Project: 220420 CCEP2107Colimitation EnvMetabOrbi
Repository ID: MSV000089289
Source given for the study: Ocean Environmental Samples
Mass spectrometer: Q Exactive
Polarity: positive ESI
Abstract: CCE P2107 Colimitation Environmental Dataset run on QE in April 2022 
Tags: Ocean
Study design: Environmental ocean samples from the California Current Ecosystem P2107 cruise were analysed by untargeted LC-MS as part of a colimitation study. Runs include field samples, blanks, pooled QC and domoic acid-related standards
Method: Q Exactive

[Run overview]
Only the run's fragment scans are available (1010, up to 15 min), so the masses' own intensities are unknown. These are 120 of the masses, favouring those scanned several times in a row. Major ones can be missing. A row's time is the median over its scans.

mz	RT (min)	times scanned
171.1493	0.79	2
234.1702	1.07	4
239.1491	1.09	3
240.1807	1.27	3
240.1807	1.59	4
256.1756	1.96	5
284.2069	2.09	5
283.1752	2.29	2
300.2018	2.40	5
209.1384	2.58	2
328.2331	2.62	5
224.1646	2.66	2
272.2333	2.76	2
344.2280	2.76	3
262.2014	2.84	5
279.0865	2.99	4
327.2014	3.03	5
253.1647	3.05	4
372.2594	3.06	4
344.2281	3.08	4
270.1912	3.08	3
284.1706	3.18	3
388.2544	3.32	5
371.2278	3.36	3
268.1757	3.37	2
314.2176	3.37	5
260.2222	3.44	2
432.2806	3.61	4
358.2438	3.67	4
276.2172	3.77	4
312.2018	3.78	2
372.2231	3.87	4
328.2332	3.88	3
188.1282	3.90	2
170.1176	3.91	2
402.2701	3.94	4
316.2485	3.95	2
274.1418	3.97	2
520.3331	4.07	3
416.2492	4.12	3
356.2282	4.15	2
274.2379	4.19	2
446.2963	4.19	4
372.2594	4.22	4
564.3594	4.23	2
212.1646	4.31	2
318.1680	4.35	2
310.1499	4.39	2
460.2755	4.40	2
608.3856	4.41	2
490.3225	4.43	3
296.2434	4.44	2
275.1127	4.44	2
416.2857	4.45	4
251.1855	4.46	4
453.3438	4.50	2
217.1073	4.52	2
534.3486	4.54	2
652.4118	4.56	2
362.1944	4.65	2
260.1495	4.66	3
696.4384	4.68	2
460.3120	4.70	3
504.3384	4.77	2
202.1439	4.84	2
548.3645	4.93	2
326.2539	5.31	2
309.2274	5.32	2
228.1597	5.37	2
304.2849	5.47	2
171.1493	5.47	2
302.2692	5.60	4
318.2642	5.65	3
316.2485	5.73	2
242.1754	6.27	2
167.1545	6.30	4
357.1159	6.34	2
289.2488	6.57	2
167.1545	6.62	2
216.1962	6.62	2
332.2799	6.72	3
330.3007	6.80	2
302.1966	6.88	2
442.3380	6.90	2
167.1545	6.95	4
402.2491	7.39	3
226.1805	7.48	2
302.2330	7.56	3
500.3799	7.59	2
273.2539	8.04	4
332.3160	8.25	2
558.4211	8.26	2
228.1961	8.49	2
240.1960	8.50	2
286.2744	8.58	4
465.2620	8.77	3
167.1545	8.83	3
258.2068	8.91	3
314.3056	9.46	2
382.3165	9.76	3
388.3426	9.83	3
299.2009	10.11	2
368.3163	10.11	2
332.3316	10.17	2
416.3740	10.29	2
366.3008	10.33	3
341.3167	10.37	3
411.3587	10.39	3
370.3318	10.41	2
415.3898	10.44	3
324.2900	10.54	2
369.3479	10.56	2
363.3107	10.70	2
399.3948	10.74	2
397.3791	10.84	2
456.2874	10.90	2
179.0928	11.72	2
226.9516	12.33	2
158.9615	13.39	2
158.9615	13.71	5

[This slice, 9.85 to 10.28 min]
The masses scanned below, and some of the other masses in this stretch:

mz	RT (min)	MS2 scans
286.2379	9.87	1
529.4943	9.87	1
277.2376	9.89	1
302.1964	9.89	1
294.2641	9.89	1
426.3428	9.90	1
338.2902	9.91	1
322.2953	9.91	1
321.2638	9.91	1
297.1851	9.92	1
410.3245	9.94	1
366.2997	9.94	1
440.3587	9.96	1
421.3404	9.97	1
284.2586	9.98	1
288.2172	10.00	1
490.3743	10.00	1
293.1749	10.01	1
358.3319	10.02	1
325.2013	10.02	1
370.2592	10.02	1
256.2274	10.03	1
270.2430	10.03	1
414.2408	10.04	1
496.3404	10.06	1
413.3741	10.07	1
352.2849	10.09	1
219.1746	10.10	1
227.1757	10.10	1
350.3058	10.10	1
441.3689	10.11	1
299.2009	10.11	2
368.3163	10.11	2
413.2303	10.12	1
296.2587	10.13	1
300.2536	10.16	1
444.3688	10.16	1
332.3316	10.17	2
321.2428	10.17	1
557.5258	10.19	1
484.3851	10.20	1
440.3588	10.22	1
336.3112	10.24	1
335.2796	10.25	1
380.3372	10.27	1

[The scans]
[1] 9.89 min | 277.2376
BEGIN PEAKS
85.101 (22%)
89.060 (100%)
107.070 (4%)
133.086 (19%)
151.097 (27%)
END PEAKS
The ion is C15H33O4+. Likely class: Organooxygen compounds.
Peak assignments:
151.097 C6H15O4+
107.070 C4H11O3+
85.101 C6H13+

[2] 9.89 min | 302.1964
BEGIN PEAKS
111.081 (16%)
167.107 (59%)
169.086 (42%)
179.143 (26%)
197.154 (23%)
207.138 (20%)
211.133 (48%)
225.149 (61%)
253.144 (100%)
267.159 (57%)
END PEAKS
The ion is C15H28NO5+.
Peak assignments:
267.159 C15H23O4+
253.144 C14H21O4+
225.149 C13H21O3+
211.133 C12H19O3+
207.138 C13H19O2+
197.154 C12H21O2+
179.143 C12H19O+
169.086 C9H13O3+
167.107 C10H15O2+
111.081 C7H11O+

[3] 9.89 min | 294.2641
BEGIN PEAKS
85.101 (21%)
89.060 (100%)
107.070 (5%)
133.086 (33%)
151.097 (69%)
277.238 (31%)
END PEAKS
C15H36NO4+; most likely C15H32O4 as [M+NH4]+. No structure assigned. Likely class: Organooxygen compounds.
Possible structures for C15H32O4 [M+NH4]+ (probability):
2-[2-(2-nonoxyethoxy)ethoxy]ethanol, CCCCCCCCCOCCOCCOCCO 0.45
2-[2-[2-(7-methyloctoxy)ethoxy]ethoxy]ethanol, CC(C)CCCCCCOCCOCCOCCO 0.04
none of these 0.51
Peak assignments:
277.238 C15H33O4+
151.097 C6H15O4+
107.070 C4H11O3+
85.101 C6H13+

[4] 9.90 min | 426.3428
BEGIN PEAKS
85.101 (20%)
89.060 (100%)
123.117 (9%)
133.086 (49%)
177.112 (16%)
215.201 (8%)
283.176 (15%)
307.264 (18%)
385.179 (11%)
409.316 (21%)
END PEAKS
C21H48NO7+; most likely C21H44O7 as [M+NH4]+. No structure assigned. Likely class: Organooxygen compounds.
Possible structures for C21H44O7 [M+NH4]+ (probability):
CCCCCCCCCOCCOCCOCCOCCOCCOCCO 0.49
none of these 0.51
Peak assignments:
409.316 C21H45O7+
307.264 C20H35O2+
283.176 C12H27O7+
215.201 C13H27O2+
177.112 C8H17O4+
133.086 C6H13O3+
123.117 C9H15+
89.060 C4H9O2+
85.101 C6H13+

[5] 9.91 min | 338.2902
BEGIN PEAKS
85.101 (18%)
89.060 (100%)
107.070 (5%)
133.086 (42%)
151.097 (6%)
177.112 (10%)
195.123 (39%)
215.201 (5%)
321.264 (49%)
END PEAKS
C17H40NO5+; most likely C17H36O5 as [M+NH4]+. No structure assigned.
Possible structures for C17H36O5 [M+NH4]+ (probability):
2-[2-[2-(2-nonoxyethoxy)ethoxy]ethoxy]ethanol, CCCCCCCCCOCCOCCOCCOCCO 0.34
2-[2-[2-[2-(7-methyloctoxy)ethoxy]ethoxy]ethoxy]ethanol, CC(C)CCCCCCOCCOCCOCCOCCO 0.06
none of these 0.60
Peak assignments:
321.264 C17H37O5+
195.123 C8H19O5+
151.097 C6H15O4+
107.070 C4H11O3+
85.101 C6H13+

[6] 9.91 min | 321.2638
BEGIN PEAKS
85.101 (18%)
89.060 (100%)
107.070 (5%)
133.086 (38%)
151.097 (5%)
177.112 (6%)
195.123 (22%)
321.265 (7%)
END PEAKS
Appears at about the same time as scan 5, and together they fit one molecule, C17H36O5, as [M+NH4]+ there and [M+H]+ here. So this ion is probably C17H37O5+.
Peak assignments:
321.265 precursor
195.123 C8H19O5+
151.097 C6H15O4+
107.070 C4H11O3+
85.101 C6H13+

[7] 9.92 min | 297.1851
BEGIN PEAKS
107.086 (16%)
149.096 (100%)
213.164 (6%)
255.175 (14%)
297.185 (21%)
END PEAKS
The ion is C20H25O2+.
Peak assignments:
297.185 precursor
255.175 C18H23O+
213.164 C16H21+
149.096 C10H13O+
107.086 C8H11+

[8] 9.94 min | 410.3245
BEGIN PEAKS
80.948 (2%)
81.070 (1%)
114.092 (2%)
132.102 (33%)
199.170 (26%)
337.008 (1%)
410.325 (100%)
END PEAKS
C22H45NNaO4+; most likely C22H45NO4 as [M+Na]+. No structure assigned. Likely class: Fatty Acyls. Another ion of the same compound would help confirm this.
Peak assignments:
410.325 precursor
199.170 C12H23O2+
132.102 C6H14NO2+
114.092 C6H12NO+
81.070 C6H9+

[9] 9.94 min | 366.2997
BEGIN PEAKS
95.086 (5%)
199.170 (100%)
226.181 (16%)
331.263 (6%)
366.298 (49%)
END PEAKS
Ion formula probably C22H40NO3+.
Peak assignments:
366.298 precursor
331.263 C22H35O2+
226.181 C13H24NO2+
199.170 C12H23O2+
95.086 C7H11+

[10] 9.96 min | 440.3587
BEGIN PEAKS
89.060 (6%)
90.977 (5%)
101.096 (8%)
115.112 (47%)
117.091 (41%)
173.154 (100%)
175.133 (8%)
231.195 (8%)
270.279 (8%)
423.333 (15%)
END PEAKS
C22H50NO7+; most likely C22H46O7 as [M+NH4]+. No structure assigned. Likely class: Organooxygen compounds.
Possible structures for C22H46O7 [M+NH4]+ (probability):
CCCCOCC(C)OCC(C)OCC(C)OCC(C)OCC(C)OCC(C)O 0.42
CCCCOC(C)COC(C)COC(C)COC(C)COC(C)COC(C)CO 0.18
CC(C)COC(C)COC(C)COC(C)COC(C)COC(C)COC(C)CO 0.09
none of these 0.31
Peak assignments:
423.333 C22H47O7+
175.133 C9H19O3+
173.154 C10H21O2+
117.091 C6H13O2+
115.112 C7H15O+
101.096 C6H13O+
89.060 C4H9O2+

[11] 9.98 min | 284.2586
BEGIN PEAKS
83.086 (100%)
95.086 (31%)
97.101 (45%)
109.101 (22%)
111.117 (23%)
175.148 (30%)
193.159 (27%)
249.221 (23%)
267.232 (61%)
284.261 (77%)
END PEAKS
The ion is C17H34NO2+.
Peak assignments:
284.261 precursor
267.232 C17H31O2+
249.221 C17H29O+
111.117 C8H15+
109.101 C8H13+
97.101 C7H13+
95.086 C7H11+
83.086 C6H11+

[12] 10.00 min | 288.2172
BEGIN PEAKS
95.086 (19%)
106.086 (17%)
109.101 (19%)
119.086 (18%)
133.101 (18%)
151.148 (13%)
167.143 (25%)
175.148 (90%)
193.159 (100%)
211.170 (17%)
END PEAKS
The ion is C15H30NO4+.
Peak assignments:
211.170 C13H23O2+
193.159 C13H21O+
175.148 C13H19+
167.143 C11H19O+
151.148 C11H19+
133.101 C10H13+
119.086 C9H11+
109.101 C8H13+
95.086 C7H11+

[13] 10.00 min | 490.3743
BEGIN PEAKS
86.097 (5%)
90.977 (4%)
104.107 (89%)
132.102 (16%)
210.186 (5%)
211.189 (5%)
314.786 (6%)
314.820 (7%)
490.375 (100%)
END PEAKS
Likely LDGCC 16:0, CCCCCCCCCCCCCCCC(=O)OCC(O)COC(OCC[N+](C)(C)C)C(=O)[O-] or a close isomer (C26H51NO7, [M+H]+).
Peak assignments:
490.375 precursor
210.186 C13H24NO+
132.102 C6H14NO2+
104.107 C5H14NO+
86.097 C5H12N+

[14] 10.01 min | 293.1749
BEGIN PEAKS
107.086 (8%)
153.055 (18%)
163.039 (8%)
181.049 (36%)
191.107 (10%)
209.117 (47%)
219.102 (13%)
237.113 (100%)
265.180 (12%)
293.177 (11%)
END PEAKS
C17H25O4+; most likely C17H24O4 as [M+H]+. No structure assigned.
Peak assignments:
293.177 precursor
265.180 C16H25O3+
237.113 C13H17O4+
219.102 C13H15O3+
209.117 C12H17O3+
191.107 C12H15O2+
181.049 C9H9O4+
163.039 C9H7O3+
153.055 C8H9O3+
107.086 C8H11+

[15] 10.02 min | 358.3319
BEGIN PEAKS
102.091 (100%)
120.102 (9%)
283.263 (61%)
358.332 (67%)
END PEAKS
C21H44NO3+; most likely C21H43NO3 as [M+H]+. No structure assigned. Likely class: Fatty Acyls.
Peak assignments:
358.332 precursor
283.263 C18H35O2+
120.102 C5H14NO2+
102.091 C5H12NO+

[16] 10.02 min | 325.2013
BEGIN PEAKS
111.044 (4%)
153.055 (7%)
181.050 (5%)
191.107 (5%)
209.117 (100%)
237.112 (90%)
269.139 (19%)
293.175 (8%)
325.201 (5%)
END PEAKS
Ion formula probably C18H29O5+.
Peak assignments:
325.201 precursor
293.175 C17H25O4+
269.139 C14H21O5+
237.112 C13H17O4+
209.117 C12H17O3+
191.107 C12H15O2+
181.050 C9H9O4+
153.055 C8H9O3+
111.044 C6H7O2+

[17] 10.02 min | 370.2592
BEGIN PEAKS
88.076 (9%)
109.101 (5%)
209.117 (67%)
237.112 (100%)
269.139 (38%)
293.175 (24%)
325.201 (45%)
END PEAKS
Ion formula probably C20H36NO5+.
Peak assignments:
325.201 C18H29O5+
293.175 C17H25O4+
269.139 C14H21O5+
209.117 C12H17O3+
109.101 C8H13+

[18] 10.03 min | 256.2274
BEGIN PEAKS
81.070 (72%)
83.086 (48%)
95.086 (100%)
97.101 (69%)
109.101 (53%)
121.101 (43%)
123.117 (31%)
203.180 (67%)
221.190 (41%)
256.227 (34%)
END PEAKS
The ion is C15H30NO2+.
Peak assignments:
256.227 precursor
221.190 C15H25O+
203.180 C15H23+
123.117 C9H15+
121.101 C9H13+
109.101 C8H13+
97.101 C7H13+
95.086 C7H11+
83.086 C6H11+
81.070 C6H9+

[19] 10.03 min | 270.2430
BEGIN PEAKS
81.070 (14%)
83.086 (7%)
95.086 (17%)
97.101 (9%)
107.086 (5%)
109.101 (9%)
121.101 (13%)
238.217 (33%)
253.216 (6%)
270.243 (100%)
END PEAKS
C16H32NO2+; most likely C16H31NO2 as [M+H]+. No structure assigned.
Possible structures for C16H31NO2 [M+H]+ (probability):
COC(=O)CCCCCCCC=CCCCCCN (in silico) 0.11
none of these 0.89
Peak assignments:
270.243 precursor
253.216 C16H29O2+
238.217 C15H28NO+
121.101 C9H13+
109.101 C8H13+
107.086 C8H11+
97.101 C7H13+
95.086 C7H11+
83.086 C6H11+
81.070 C6H9+

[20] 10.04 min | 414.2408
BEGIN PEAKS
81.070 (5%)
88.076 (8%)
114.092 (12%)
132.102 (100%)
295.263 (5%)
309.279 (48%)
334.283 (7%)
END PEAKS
Small ions: 132.102 C6H14NO2+, 114.092 C6H12NO+, 88.076 C4H10NO+. Ranked ion formulas (unconfirmed): C21H37NO5P+, score 0.19.

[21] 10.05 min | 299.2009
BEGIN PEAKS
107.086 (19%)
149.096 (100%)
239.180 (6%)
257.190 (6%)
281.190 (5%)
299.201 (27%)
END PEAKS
The ion is C20H27O2+.
Peak assignments:
299.201 precursor
281.190 C20H25O+
257.190 C18H25O+
239.180 C18H23+
149.096 C10H13O+
107.086 C8H11+

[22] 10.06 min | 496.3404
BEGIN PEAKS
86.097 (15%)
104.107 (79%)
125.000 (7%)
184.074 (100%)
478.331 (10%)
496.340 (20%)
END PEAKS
Lipid: LPC 16:0 (C24H50NO7P, [M+H]+).
Peak assignments:
496.340 precursor
478.331 C24H49NO6P+
184.074 C5H15NO4P+
125.000 C2H6O4P+
104.107 C5H14NO+
86.097 C5H12N+

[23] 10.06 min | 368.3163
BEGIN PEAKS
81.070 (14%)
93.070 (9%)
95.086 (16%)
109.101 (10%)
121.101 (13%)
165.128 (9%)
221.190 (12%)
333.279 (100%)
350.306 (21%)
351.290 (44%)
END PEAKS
The ion is C22H42NO3+.
Peak assignments:
351.290 C22H39O3+
350.306 C22H40NO2+
333.279 C22H37O2+
221.190 C15H25O+
165.128 C11H17O+
121.101 C9H13+
109.101 C8H13+
95.086 C7H11+
93.070 C7H9+
81.070 C6H9+

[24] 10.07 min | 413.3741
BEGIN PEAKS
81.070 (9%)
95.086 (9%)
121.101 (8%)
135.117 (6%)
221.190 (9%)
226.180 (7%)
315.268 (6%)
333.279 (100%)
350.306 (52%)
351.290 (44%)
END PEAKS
Small ions: 135.117 C10H15+, 121.101 C9H13+, 95.086 C7H11+, 81.070 C6H9+. Ranked ion formulas (unconfirmed): C24H49N2O3+, score 0.18.

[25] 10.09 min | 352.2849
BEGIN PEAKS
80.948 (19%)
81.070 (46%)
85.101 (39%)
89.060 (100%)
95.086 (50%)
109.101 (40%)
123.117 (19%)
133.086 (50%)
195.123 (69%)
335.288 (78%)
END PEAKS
Ion formula probably C21H38NO3+.
Peak assignments:
123.117 C9H15+
109.101 C8H13+
95.086 C7H11+
85.101 C6H13+
81.070 C6H9+

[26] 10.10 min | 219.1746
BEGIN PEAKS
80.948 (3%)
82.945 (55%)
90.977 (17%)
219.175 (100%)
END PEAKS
The ion is C15H23O+.

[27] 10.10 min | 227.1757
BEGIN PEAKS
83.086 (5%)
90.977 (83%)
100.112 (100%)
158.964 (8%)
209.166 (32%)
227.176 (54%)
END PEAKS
[M+H]+ of C12H22N2O2; best candidate, uncertain: 1,8-diazacyclotetradecane-2,7-dione, O=C1CCCCC(=O)NCCCCCCN1. A better scan would help confirm this.
Possible structures for C12H22N2O2 [M+H]+ (probability):
1,8-diazacyclotetradecane-2,7-dione, O=C1CCCCC(=O)NCCCCCCN1 0.59
none of these 0.41
Peak assignments:
227.176 precursor
209.166 C12H21N2O+
100.112 C6H14N+
83.086 C6H11+

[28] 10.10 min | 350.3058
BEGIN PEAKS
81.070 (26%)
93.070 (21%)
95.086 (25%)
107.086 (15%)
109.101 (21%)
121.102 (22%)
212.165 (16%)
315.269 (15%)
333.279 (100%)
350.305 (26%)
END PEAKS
The ion is C22H40NO2+.
Peak assignments:
350.305 precursor
333.279 C22H37O2+
315.269 C22H35O+
212.165 C12H22NO2+
121.102 C9H13+
109.101 C8H13+
107.086 C8H11+
95.086 C7H11+
93.070 C7H9+
81.070 C6H9+

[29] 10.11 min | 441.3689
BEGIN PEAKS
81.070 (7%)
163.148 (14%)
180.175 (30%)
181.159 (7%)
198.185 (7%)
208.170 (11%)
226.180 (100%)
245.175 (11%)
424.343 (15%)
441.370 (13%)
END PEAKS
Ion formula probably C25H49N2O4+. Another ion of the same compound would help confirm this.
Peak assignments:
441.370 precursor
424.343 C25H46NO4+
245.175 C13H25O4+
226.180 C13H24NO2+
208.170 C13H22NO+
198.185 C12H24NO+
181.159 C12H21O+
180.175 C12H22N+
163.148 C12H19+
81.070 C6H9+

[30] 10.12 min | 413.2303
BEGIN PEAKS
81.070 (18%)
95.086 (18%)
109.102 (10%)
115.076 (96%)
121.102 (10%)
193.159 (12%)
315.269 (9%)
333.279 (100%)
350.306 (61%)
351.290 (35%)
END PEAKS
The ion is C18H38O8P+. A better scan would help confirm this. Much of the strong signal is not assigned to this ion.

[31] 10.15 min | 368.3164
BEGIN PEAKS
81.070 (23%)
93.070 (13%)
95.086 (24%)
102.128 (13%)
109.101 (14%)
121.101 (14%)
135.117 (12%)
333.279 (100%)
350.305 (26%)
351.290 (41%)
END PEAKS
The ion is C22H42NO3+.
Peak assignments:
351.290 C22H39O3+
350.305 C22H40NO2+
333.279 C22H37O2+
135.117 C10H15+
121.101 C9H13+
109.101 C8H13+
95.086 C7H11+
93.070 C7H9+
81.070 C6H9+

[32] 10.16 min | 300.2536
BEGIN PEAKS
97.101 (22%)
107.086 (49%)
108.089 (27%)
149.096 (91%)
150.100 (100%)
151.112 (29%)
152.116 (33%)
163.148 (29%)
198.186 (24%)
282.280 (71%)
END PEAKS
Ion formula probably C17H34NO3+.
Peak assignments:
198.186 C12H24NO+
163.148 C12H19+
151.112 C10H15O+
149.096 C10H13O+
107.086 C8H11+
97.101 C7H13+

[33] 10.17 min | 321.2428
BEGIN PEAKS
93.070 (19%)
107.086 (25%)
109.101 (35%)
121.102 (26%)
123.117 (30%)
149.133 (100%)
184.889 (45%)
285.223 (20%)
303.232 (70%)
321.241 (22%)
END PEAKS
C20H33O3+; most likely C20H32O3 as [M+H]+. No structure assigned. Likely class: Prenol lipids.
Peak assignments:
321.241 precursor
303.232 C20H31O2+
149.133 C11H17+
123.117 C9H15+
121.102 C9H13+
109.101 C8H13+
107.086 C8H11+
93.070 C7H9+

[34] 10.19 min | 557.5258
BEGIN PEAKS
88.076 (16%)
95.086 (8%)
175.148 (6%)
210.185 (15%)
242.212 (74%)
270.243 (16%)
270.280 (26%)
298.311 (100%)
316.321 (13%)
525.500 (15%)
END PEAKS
Ion formula probably C33H69N2O4+.
Peak assignments:
525.500 C32H65N2O3+
316.321 C19H42NO2+
298.311 C19H40NO+
270.280 C17H36NO+
270.243 C16H32NO2+
242.212 C14H28NO2+
210.185 C13H24NO+
175.148 C13H19+
95.086 C7H11+
88.076 C4H10NO+

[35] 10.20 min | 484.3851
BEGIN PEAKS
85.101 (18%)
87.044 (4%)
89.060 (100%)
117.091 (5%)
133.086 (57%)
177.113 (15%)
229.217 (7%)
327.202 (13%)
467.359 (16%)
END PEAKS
[M+NH4]+ of C24H50O8; a weak lead is CCCCCCCCCCOCCOCCOCCOCCOCCOCCOCCO or something close to it. Likely class: Organooxygen compounds.
Peak assignments:
467.359 C24H51O8+
327.202 C14H31O8+
229.217 C14H29O2+
177.113 C8H17O4+
133.086 C6H13O3+
117.091 C6H13O2+
89.060 C4H9O2+
87.044 C4H7O2+
85.101 C6H13+

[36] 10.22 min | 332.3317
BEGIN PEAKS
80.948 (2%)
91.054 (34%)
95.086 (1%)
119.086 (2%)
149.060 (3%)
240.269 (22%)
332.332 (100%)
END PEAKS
The ion is C23H42N+. Likely class: Benzene and substituted derivatives.
Peak assignments:
332.332 precursor
240.269 C16H34N+
119.086 C9H11+
95.086 C7H11+
91.054 C7H7+

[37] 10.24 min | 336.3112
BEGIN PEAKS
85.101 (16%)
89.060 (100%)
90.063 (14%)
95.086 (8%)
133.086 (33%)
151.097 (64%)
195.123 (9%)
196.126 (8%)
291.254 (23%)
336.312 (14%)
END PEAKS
Likely Triethylene Glycol Monododecyl Ether, CCCCCCCCCCCCOCCOCCOCCO or a close isomer (C18H38O4, [M+NH4]+).
Possible structures for C18H38O4 [M+NH4]+ (probability):
Triethylene Glycol Monododecyl Ether, CCCCCCCCCCCCOCCOCCOCCO 0.43
none of these 0.57
Peak assignments:
336.312 precursor
291.254 C16H35O4+
151.097 C6H15O4+
95.086 C7H11+
85.101 C6H13+

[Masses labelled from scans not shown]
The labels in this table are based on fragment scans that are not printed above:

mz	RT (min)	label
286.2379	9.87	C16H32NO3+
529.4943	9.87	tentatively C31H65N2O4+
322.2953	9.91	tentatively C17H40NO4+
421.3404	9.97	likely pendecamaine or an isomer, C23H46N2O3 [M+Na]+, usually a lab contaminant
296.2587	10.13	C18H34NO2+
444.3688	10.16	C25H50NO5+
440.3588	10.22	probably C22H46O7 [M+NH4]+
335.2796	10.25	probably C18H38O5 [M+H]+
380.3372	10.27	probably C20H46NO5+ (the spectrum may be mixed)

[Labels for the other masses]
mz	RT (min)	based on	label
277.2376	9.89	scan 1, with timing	probably [M+H]+ of the molecule that gives 294.2641 (C15H32O4)
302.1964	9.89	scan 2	C15H28NO5+
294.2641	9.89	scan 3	probably C15H32O4 [M+NH4]+
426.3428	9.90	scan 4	probably C21H44O7 [M+NH4]+
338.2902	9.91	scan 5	probably C17H36O5 [M+NH4]+
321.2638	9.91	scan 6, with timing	probably [M+H]+ of the molecule that gives 338.2902 (C17H36O5)
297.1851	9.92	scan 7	C20H25O2+
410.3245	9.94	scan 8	probably C22H45NO4 [M+Na]+
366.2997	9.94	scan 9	tentatively C22H40NO3+
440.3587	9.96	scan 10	probably C22H46O7 [M+NH4]+
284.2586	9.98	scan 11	C17H34NO2+
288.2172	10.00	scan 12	C15H30NO4+
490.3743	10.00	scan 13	likely LDGCC 16:0 or an isomer, C26H51NO7 [M+H]+
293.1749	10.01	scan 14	probably C17H24O4 [M+H]+
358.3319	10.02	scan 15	probably C21H43NO3 [M+H]+
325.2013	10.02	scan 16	tentatively C18H29O5+
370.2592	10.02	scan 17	tentatively C20H36NO5+
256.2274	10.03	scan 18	C15H30NO2+
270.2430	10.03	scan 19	probably C16H31NO2 [M+H]+
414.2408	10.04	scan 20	unassigned
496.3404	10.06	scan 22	LPC 16:0, C24H50NO7P [M+H]+
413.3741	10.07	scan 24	unassigned
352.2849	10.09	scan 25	tentatively C21H38NO3+
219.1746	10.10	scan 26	probably C15H23O+
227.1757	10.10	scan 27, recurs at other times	tentatively 1,8-diazacyclotetradecane-2,7-dione, C12H22N2O2 [M+H]+, usually a lab contaminant (perhaps background, or a peak's tail)
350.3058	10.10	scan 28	C22H40NO2+
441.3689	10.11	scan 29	tentatively C25H49N2O4+
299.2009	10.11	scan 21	C20H27O2+
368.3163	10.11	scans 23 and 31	C22H42NO3+
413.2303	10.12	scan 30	probably C18H38O8P+ (the spectrum may be mixed)
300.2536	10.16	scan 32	tentatively C17H34NO3+
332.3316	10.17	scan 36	C23H42N+
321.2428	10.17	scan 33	probably C20H32O3 [M+H]+
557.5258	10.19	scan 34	tentatively C33H69N2O4+
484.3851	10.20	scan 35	tentatively CCCCCCCCCCOCCOCCOCCOCCOCCOCCOCCO or an isomer, C24H50O8 [M+NH4]+, usually a lab contaminant
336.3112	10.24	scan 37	likely Triethylene Glycol Monododecyl Ether or an isomer, C18H38O4 [M+NH4]+, usually a lab contaminant

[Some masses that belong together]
- At 9.89 min, 2 masses probably come from one molecule, C15H32O4: 294.2641 [M+NH4]+ and 277.2376 [M+H]+.
- At 9.91 min, 2 masses probably come from one molecule, C17H36O5: 338.2902 [M+NH4]+ and 321.2638 [M+H]+.